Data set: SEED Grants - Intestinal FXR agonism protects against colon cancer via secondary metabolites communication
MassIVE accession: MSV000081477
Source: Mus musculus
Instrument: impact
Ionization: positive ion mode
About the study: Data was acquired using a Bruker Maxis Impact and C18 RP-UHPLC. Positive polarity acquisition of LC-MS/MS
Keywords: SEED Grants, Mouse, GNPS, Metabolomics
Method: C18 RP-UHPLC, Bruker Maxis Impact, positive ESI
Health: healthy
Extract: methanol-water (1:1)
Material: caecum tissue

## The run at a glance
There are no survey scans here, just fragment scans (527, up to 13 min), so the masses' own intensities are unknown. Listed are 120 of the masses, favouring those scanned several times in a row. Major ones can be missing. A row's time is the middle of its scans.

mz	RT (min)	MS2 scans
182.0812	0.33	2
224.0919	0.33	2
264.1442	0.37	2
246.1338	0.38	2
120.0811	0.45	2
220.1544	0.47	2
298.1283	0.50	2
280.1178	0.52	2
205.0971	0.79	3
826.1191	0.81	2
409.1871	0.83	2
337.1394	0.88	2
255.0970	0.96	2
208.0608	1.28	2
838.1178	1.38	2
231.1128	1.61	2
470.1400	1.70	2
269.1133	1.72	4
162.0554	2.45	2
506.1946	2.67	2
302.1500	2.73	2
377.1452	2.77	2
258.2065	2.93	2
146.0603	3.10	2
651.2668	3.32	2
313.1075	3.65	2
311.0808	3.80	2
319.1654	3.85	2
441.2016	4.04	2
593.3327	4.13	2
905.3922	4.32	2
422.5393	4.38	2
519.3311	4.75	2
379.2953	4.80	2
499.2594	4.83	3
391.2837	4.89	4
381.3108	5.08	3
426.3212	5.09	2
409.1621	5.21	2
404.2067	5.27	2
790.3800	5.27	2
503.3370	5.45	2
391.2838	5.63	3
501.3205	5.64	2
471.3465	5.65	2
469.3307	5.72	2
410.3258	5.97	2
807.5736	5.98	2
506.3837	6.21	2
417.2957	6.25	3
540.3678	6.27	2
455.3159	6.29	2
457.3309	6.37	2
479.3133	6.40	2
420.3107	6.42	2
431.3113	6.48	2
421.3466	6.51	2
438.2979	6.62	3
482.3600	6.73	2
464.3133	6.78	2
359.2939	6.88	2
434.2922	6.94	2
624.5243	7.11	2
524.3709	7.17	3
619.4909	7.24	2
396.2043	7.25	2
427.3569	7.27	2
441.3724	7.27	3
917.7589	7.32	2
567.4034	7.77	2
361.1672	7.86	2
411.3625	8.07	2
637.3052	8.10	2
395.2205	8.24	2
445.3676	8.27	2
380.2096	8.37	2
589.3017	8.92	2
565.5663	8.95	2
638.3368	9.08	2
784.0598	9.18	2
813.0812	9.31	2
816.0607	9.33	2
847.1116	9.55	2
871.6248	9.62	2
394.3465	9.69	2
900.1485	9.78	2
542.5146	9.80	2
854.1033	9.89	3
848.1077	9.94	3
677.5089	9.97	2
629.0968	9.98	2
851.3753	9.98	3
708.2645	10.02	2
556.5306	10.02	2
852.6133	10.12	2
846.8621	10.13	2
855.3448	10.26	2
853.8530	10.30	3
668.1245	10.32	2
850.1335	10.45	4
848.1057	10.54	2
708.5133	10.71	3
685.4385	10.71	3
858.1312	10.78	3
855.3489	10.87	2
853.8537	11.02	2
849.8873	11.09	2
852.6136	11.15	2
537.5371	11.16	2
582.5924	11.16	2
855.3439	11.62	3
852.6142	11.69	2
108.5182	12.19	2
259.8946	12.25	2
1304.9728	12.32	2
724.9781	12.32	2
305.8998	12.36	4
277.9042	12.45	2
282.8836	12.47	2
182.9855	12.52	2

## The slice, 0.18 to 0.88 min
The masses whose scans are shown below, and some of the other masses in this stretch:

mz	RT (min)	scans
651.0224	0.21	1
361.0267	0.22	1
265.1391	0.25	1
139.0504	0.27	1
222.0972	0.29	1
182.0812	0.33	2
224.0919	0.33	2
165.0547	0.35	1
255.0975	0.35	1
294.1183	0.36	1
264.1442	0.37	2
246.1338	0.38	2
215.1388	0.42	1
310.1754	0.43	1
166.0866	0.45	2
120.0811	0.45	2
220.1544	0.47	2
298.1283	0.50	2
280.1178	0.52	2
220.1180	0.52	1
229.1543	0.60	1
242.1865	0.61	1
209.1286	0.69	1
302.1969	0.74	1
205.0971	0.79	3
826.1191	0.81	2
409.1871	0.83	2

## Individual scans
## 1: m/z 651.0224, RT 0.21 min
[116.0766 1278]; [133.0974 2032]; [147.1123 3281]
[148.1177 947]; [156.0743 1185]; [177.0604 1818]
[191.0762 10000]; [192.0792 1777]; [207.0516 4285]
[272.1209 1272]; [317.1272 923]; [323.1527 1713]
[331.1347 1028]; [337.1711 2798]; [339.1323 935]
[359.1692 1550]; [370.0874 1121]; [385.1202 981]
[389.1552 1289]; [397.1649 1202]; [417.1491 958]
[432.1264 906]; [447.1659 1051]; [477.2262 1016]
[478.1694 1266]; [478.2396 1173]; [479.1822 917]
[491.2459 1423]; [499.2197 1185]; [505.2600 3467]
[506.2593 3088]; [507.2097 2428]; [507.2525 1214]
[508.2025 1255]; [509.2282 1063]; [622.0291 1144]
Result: By mass alone: 147.1123 C6H15N2O2+, 133.0974 C5H13N2O2+. Formula: undetermined. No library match.

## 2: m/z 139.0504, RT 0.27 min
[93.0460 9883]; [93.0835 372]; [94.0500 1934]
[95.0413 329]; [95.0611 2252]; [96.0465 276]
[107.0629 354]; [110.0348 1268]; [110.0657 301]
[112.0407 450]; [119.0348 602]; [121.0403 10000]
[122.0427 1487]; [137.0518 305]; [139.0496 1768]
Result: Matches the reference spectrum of Urocanic acid. Formula C6H6N2O2, ion [M+H]+, structure O=C(O)C=Cc1c[nH]cn1.
Peaks:
  95.0611: C5H7N2+ loss of CO2
  121.0403: C6H5N2O+ loss of H2O
  139.0496: C6H7N2O2+ (precursor)

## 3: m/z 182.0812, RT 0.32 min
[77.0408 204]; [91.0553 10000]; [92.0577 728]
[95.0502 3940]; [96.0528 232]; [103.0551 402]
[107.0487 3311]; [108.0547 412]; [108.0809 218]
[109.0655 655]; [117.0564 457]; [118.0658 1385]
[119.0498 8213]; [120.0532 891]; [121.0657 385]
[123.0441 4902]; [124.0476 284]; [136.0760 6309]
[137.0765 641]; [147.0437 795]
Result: Tyrosine, C9H11NO3, [M+H]+, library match (level 2). SMILES NC(Cc1ccc(O)cc1)C(=O)O. Belongs to Organic acids and derivatives > Carboxylic acids and derivatives.
Peaks:
  91.0553: C7H7+ benzyl/tropylium
  95.0502: C6H7O+ (piece *c1ccc(O)cc1)
  107.0487: C7H7O+ hydroxybenzyl
  108.0809: C7H10N+ loss of C2H2O3
  109.0655: C7H9O+ (piece *Cc1ccc(O)cc1)
  119.0498: C8H7O+ loss of CH5NO2
  121.0657: C8H9O+ loss of CH3NO2
  123.0441: C7H7O2+ loss of C2H5NO
  136.0760: C8H10NO+ tyrosine immonium
  147.0437: C9H7O2+ loss of H2O + NH3

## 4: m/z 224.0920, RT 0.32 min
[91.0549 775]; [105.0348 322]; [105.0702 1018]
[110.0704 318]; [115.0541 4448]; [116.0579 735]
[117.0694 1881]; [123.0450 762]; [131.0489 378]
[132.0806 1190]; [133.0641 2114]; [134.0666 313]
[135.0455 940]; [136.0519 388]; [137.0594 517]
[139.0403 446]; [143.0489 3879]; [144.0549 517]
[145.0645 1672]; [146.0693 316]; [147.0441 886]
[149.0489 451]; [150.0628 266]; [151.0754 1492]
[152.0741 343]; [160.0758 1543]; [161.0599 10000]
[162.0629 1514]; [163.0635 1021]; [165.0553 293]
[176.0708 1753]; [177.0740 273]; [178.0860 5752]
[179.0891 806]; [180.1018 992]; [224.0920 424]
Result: Ion C11H14NO4+, likely [M+H]+ of C11H13NO4; structure open. (p = 0.98).
Possible structures for C11H13NO4 [M+H]+ (probability):
  CC1(C(=O)O)NCCc2cc(O)c(O)cc21 33%
  CC1NC(C(=O)O)Cc2cc(O)c(O)cc21 17%
  something else 50%
Peaks:
  91.0549: C7H7+
  105.0702: C8H9+
  115.0541: C9H7+
  117.0694: C9H9+
  123.0450: C7H7O2+
  132.0806: C9H10N+ loss of C2H4O4
  133.0641: C9H9O+ loss of C2H5NO3
  137.0594: C8H9O2+ loss of C3H5NO2
  143.0489: C10H7O+
  145.0645: C10H9O+ loss of CH5NO3
  147.0441: C9H7O2+ loss of C2H7NO2
  151.0754: C9H11O2+ loss of C2H3NO2
  160.0758: C10H10NO+ loss of CH2O2 + H2O
  161.0599: C10H9O2+ loss of CH5NO2
  176.0708: C10H10NO2+ loss of CH4O2
  178.0860: C10H12NO2+ loss of CH2O2
  180.1018: C10H14NO2+ loss of CO2
  224.0920: C11H14NO4+ (precursor)

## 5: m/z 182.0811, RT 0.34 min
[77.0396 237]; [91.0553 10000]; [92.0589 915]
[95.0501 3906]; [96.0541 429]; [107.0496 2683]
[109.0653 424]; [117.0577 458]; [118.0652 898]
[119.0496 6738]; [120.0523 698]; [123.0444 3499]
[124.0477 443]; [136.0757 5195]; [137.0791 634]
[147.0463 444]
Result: Tyrosine, C9H11NO3, [M+H]+, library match (level 2). SMILES NC(Cc1ccc(O)cc1)C(=O)O. (Carboxylic acids and derivatives).
Peaks:
  77.0396: C6H5+ phenyl
  95.0501: C6H7O+ (piece *c1ccc(O)cc1)
  107.0496: C7H7O+ hydroxybenzyl
  119.0496: C8H7O+ loss of CH5NO2
  123.0444: C7H7O2+ loss of C2H5NO
  136.0757: C8H10NO+ tyrosine immonium

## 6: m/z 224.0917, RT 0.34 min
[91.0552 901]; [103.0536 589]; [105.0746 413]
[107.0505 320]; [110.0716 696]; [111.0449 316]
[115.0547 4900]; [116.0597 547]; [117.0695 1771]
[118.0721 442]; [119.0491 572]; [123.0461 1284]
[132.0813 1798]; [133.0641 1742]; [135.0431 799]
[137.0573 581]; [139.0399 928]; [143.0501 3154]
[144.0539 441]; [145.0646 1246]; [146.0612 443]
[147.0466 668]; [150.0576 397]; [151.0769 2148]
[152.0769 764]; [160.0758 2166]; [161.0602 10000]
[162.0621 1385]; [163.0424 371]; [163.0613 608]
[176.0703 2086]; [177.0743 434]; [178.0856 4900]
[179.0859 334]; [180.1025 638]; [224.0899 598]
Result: Ion C11H14NO4+, likely [M+H]+ of C11H13NO4; structure open. (p = 0.98).
Possible structures for C11H13NO4 [M+H]+ (probability):
  CC1(C(=O)O)NCCc2cc(O)c(O)cc21 33%
  CC1NC(C(=O)O)Cc2cc(O)c(O)cc21 17%
  something else 50%
Peaks:
  91.0552: C7H7+
  103.0536: C8H7+
  115.0547: C9H7+
  117.0695: C9H9+
  119.0491: C8H7O+
  132.0813: C9H10N+ loss of C2H4O4
  133.0641: C9H9O+ loss of C2H5NO3
  139.0399: C7H7O3+ loss of C4H7NO
  143.0501: C10H7O+
  145.0646: C10H9O+ loss of CH5NO3
  146.0612: C9H8NO+ loss of C2H6O3
  160.0758: C10H10NO+ loss of CH2O2 + H2O
  161.0602: C10H9O2+ loss of CH5NO2
  176.0703: C10H10NO2+ loss of CH4O2
  178.0856: C10H12NO2+ loss of CH2O2
  180.1025: C10H14NO2+ loss of CO2
  224.0899: C11H14NO4+ (precursor)

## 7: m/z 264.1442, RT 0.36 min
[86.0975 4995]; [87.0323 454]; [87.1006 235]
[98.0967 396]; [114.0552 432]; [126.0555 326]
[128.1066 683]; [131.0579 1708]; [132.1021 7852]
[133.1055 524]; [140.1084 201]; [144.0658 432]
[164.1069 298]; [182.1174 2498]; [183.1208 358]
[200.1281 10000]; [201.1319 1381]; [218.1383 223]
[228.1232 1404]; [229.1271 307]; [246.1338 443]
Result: Ion C11H22NO6+, likely [M+H]+ of C11H21NO6; structure open. (p = 0.97). Likely class: Carboxylic acids and derivatives.
Possible structures for C11H21NO6 [M+H]+ (probability):
  CC(C)CC(NCC(=O)C(O)C(O)CO)C(=O)O 19%
  CC(C)CC(NCC1(O)OCC(O)C1O)C(=O)O (in silico) 16%
  something else 65%
Peaks:
  86.0975: C5H12N+
  114.0552: C5H8NO2+
  128.1066: C7H14NO+
  132.1021: C6H14NO2+
  144.0658: C6H10NO3+
  182.1174: C10H16NO2+
  200.1281: C10H18NO3+ loss of CH2O2 + H2O
  228.1232: C11H18NO4+ loss of 2 H2O
  246.1338: C11H20NO5+ loss of H2O

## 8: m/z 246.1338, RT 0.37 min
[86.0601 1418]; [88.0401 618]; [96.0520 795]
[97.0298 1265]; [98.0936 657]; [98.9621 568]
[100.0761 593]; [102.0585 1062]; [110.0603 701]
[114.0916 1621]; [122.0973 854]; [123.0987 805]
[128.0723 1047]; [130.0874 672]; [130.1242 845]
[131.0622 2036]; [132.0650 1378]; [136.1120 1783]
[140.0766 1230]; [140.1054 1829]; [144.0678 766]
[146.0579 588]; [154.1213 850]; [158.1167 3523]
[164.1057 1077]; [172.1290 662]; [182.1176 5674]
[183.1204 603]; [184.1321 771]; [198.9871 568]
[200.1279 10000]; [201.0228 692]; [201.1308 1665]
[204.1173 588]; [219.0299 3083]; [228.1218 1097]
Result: Elutes with scan 7, and together they fit one molecule, C11H21NO6, as [M+H]+ there and [M+H-H2O]+ here. That would make the ion C11H20NO5+.
Peaks:
  86.0601: C4H8NO+
  88.0401: C3H6NO2+
  100.0761: C5H10NO+
  110.0603: C6H8NO+
  114.0916: C6H12NO+
  122.0973: C8H12N+
  130.0874: C6H12NO2+
  132.0650: C5H10NO3+
  136.1120: C9H14N+
  182.1176: C10H16NO2+ loss of CH2O2 + H2O
  200.1279: C10H18NO3+ loss of CH2O2

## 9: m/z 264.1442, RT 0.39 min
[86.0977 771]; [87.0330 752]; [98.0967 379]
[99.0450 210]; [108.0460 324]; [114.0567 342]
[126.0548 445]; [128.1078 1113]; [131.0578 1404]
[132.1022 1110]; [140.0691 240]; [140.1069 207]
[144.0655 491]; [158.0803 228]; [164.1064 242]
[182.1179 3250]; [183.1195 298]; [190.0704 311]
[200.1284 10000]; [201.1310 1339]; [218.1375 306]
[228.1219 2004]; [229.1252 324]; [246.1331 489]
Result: Ion C11H22NO6+, likely [M+H]+ of C11H21NO6; structure open. (p = 0.99). Likely class: Carboxylic acids and derivatives.
Possible structures for C11H21NO6 [M+H]+ (probability):
  CC(C)CC(NCC(=O)C(O)C(O)CO)C(=O)O 19%
  CC(C)CC(NCC1(O)OCC(O)C1O)C(=O)O (in silico) 16%
  something else 65%
Peaks:
  126.0548: C6H8NO2+
  128.1078: C7H14NO+
  132.1022: C6H14NO2+
  144.0655: C6H10NO3+
  182.1179: C10H16NO2+
  200.1284: C10H18NO3+ loss of CH2O2 + H2O
  246.1331: C11H20NO5+ loss of H2O

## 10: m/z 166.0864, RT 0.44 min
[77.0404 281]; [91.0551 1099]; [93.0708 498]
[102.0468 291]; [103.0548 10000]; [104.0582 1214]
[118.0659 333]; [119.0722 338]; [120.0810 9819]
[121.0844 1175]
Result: The ion is C9H12NO2+. (p = 1.00).
Peaks:
  91.0551: C7H7+ loss of C2H5NO2
  93.0708: C7H9+ loss of C2H3NO2
  103.0548: C8H7+ loss of CH5NO2
  120.0810: C8H10N+ loss of CH2O2

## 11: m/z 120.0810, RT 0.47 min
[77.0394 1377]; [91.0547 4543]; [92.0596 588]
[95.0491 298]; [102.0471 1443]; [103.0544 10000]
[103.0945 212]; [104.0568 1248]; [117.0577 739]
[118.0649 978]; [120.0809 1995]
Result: The ion is C8H10N+. (p = 1.00).
Peaks:
  77.0394: C6H5+ loss of C2H5N
  91.0547: C7H7+ loss of CH3N
  102.0471: C8H6+•
  103.0544: C8H7+ loss of NH3
  120.0809: C8H10N+ (precursor)

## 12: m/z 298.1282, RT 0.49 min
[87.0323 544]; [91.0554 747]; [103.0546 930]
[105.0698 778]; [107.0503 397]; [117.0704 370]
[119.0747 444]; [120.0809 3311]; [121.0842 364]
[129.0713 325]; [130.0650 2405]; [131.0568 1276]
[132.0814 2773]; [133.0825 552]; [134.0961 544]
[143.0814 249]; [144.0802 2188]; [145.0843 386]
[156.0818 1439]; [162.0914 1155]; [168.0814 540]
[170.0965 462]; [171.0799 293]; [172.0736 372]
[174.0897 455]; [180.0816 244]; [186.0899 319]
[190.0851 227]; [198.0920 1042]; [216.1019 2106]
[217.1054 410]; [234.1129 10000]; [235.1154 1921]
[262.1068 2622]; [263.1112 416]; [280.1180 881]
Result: Ion C14H20NO6+, likely [M+H]+ of C14H19NO6; structure open. (p = 0.99). Likely class: Carboxylic acids and derivatives.
Possible structures for C14H19NO6 [M+H]+ (probability):
  O=C(O)C(Cc1ccccc1)NCC1(O)OCC(O)C1O 28%
  O=CC(NC(Cc1ccccc1)C(=O)O)C(O)C(O)CO (in silico) 5%
  O=C(O)C(Cc1ccccc1)N=CC(O)C(O)C(O)CO (in silico) 3%
  something else 64%
Peaks:
  103.0546: C8H7+
  105.0698: C8H9+
  120.0809: C8H10N+
  130.0650: C9H8N+
  132.0814: C9H10N+
  134.0961: C9H12N+
  144.0802: C10H10N+
  156.0818: C11H10N+
  162.0914: C10H12NO+
  168.0814: C12H10N+
  170.0965: C12H12N+
  198.0920: C13H12NO+
  216.1019: C13H14NO2+
  234.1129: C13H16NO3+ loss of CH2O2 + H2O
  262.1068: C14H16NO4+ loss of 2 H2O
  280.1180: C14H18NO5+ loss of H2O

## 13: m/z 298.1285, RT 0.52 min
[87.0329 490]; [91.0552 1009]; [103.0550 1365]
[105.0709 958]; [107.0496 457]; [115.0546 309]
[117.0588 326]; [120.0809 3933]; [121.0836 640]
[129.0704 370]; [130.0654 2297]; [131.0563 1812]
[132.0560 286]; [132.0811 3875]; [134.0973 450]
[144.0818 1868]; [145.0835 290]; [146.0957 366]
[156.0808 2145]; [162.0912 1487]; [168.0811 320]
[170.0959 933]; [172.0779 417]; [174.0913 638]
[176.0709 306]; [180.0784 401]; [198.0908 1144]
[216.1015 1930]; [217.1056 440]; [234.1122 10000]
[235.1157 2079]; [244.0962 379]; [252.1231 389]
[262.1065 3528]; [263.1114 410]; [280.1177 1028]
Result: Ion C14H20NO6+, likely [M+H]+ of C14H19NO6; structure open. (p = 0.99). Likely class: Carboxylic acids and derivatives.
Possible structures for C14H19NO6 [M+H]+ (probability):
  O=C(O)C(Cc1ccccc1)NCC1(O)OCC(O)C1O 28%
  O=CC(NC(Cc1ccccc1)C(=O)O)C(O)C(O)CO (in silico) 5%
  O=C(O)C(Cc1ccccc1)N=CC(O)C(O)C(O)CO (in silico) 3%
  something else 64%
Peaks:
  91.0552: C7H7+
  103.0550: C8H7+
  105.0709: C8H9+
  107.0496: C7H7O+
  120.0809: C8H10N+
  130.0654: C9H8N+
  132.0811: C9H10N+
  134.0973: C9H12N+
  144.0818: C10H10N+
  156.0808: C11H10N+
  162.0912: C10H12NO+
  170.0959: C12H12N+
  174.0913: C11H12NO+
  198.0908: C13H12NO+
  216.1015: C13H14NO2+
  234.1122: C13H16NO3+ loss of CH2O2 + H2O
  262.1065: C14H16NO4+ loss of 2 H2O
  280.1177: C14H18NO5+ loss of H2O

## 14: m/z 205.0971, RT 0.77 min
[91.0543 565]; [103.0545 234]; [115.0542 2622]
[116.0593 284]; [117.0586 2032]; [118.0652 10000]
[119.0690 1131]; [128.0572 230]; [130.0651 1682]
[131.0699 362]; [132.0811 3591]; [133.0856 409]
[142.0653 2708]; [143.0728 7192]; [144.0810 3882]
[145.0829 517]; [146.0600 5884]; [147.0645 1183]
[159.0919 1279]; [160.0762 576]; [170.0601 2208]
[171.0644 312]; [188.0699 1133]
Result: Tryptophan, C11H12N2O2, [M+H]+, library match (level 2). SMILES C(c1c[nH]c2ccccc12)C(N)C(=O)O. Class: Indoles and derivatives.
Peaks:
  91.0543: C7H7+
  115.0542: C9H7+ loss of C2H6N2O2
  118.0652: C8H8N+ (piece *c1c[nH]c2ccccc12)
  130.0651: C9H8N+ indolylmethyl (quinolinium)
  132.0811: C9H10N+ (piece *Cc1c[nH]c2ccccc12)
  142.0653: C10H8N+ loss of CH5NO2
  143.0728: C10H9N+•
  144.0810: C10H10N+ loss of CH3NO2
  146.0600: C9H8NO+ loss of C2H5NO
  159.0919: C10H11N2+ tryptophan immonium
  170.0601: C11H8NO+ loss of H2O + NH3
  188.0699: C11H10NO2+ loss of NH3

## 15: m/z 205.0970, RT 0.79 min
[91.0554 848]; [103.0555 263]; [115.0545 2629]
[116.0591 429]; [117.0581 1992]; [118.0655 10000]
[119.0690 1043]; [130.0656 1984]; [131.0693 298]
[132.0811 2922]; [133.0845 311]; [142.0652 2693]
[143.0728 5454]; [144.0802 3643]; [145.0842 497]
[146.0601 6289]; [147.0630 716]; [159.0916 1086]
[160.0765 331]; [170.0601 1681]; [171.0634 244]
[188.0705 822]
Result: Level 2: Tryptophan | C11H12N2O2 | [M+H]+ | NC(Cc1c[nH]c2ccccc12)C(=O)O. Compound class: Organoheterocyclic compounds / Indoles and derivatives.
Peaks:
  115.0545: C9H7+ loss of C2H6N2O2
  117.0581: C8H7N+•
  118.0655: C8H8N+ (piece *c1c[nH]c2ccccc12)
  130.0656: C9H8N+ indolylmethyl (quinolinium)
  132.0811: C9H10N+ (piece *Cc1c[nH]c2ccccc12)
  142.0652: C10H8N+ loss of CH5NO2
  143.0728: C10H9N+•
  144.0802: C10H10N+ loss of CH3NO2
  146.0601: C9H8NO+ loss of C2H5NO
  159.0916: C10H11N2+ tryptophan immonium
  170.0601: C11H8NO+ loss of H2O + NH3
  188.0705: C11H10NO2+ loss of NH3

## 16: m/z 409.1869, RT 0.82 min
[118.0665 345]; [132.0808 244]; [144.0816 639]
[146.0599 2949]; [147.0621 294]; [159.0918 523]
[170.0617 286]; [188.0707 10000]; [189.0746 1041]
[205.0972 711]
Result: The ion is C22H25N4O4+. (p = 0.99).
Peaks:
  144.0816: C10H10N+
  146.0599: C9H8NO+
  159.0918: C10H11N2+
  188.0707: C11H10NO2+
  205.0972: C11H13N2O2+

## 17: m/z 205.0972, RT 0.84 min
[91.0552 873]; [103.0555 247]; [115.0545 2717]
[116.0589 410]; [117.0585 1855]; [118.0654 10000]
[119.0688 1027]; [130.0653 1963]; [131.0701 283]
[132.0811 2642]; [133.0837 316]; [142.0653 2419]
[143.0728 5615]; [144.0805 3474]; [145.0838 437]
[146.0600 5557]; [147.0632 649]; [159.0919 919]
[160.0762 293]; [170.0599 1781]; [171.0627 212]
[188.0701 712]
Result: Tryptophan, C11H12N2O2, [M+H]+, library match (level 2). SMILES NC(Cc1c[nH]c2ccccc12)C(=O)O. Class: Organoheterocyclic compounds / Indoles and derivatives.
Peaks:
  91.0552: C7H7+
  115.0545: C9H7+ loss of C2H6N2O2
  118.0654: C8H8N+ (piece *c1c[nH]c2ccccc12)
  130.0653: C9H8N+ indolylmethyl (quinolinium)
  132.0811: C9H10N+ (piece *Cc1c[nH]c2ccccc12)
  142.0653: C10H8N+ loss of CH5NO2
  143.0728: C10H9N+•
  144.0805: C10H10N+ loss of CH3NO2
  146.0600: C9H8NO+ loss of C2H5NO
  159.0919: C10H11N2+ tryptophan immonium
  170.0599: C11H8NO+ loss of H2O + NH3
  188.0701: C11H10NO2+ loss of NH3

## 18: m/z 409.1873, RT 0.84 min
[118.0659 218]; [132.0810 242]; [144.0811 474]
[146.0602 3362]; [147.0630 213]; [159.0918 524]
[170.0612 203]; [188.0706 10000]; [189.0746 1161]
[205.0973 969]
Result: The ion is C22H25N4O4+. (p = 0.99). Likely class: Indoles and derivatives.
Peaks:
  144.0811: C10H10N+
  146.0602: C9H8NO+
  159.0918: C10H11N2+
  188.0706: C11H10NO2+
  205.0973: C11H13N2O2+

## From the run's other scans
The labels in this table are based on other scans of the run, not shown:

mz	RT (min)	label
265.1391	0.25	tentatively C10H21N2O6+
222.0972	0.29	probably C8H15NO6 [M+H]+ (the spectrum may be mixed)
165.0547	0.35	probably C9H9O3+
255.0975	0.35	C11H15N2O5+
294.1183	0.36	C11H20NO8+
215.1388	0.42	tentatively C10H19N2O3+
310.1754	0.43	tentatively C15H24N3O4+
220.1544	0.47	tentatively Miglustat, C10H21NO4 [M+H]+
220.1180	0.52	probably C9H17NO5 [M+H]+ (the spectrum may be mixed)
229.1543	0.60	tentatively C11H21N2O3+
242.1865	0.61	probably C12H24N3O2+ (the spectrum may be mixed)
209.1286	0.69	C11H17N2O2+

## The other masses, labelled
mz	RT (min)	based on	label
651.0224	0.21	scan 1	no label
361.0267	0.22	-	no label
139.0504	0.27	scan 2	putatively Urocanic acid, C6H6N2O2 [M+H]+
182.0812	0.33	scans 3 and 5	putatively Tyrosine, C9H11NO3 [M+H]+
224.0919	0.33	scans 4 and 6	probably C11H13NO4 [M+H]+
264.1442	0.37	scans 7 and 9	probably C11H21NO6 [M+H]+
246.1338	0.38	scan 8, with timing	probably [M+H-H2O]+ of the molecule that gives 264.1442 (C11H21NO6)
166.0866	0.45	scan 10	C9H12NO2+
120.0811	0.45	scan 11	C8H10N+
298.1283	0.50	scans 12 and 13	probably C14H19NO6 [M+H]+
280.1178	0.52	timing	probably [M+H-H2O]+ of the molecule that gives 298.1283 (C14H19NO6)
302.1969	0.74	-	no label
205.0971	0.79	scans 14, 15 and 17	putatively Tryptophan, C11H12N2O2 [M+H]+
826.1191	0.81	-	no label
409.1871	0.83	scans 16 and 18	C22H25N4O4+

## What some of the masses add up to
- At 0.37 min, 2 masses probably come from one molecule, C11H21NO6: 264.1442 [M+H]+ and 246.1338 [M+H-H2O]+.
- At 0.50 min, 2 masses probably come from one molecule, C14H19NO6: 298.1283 [M+H]+ and 280.1178 [M+H-H2O]+.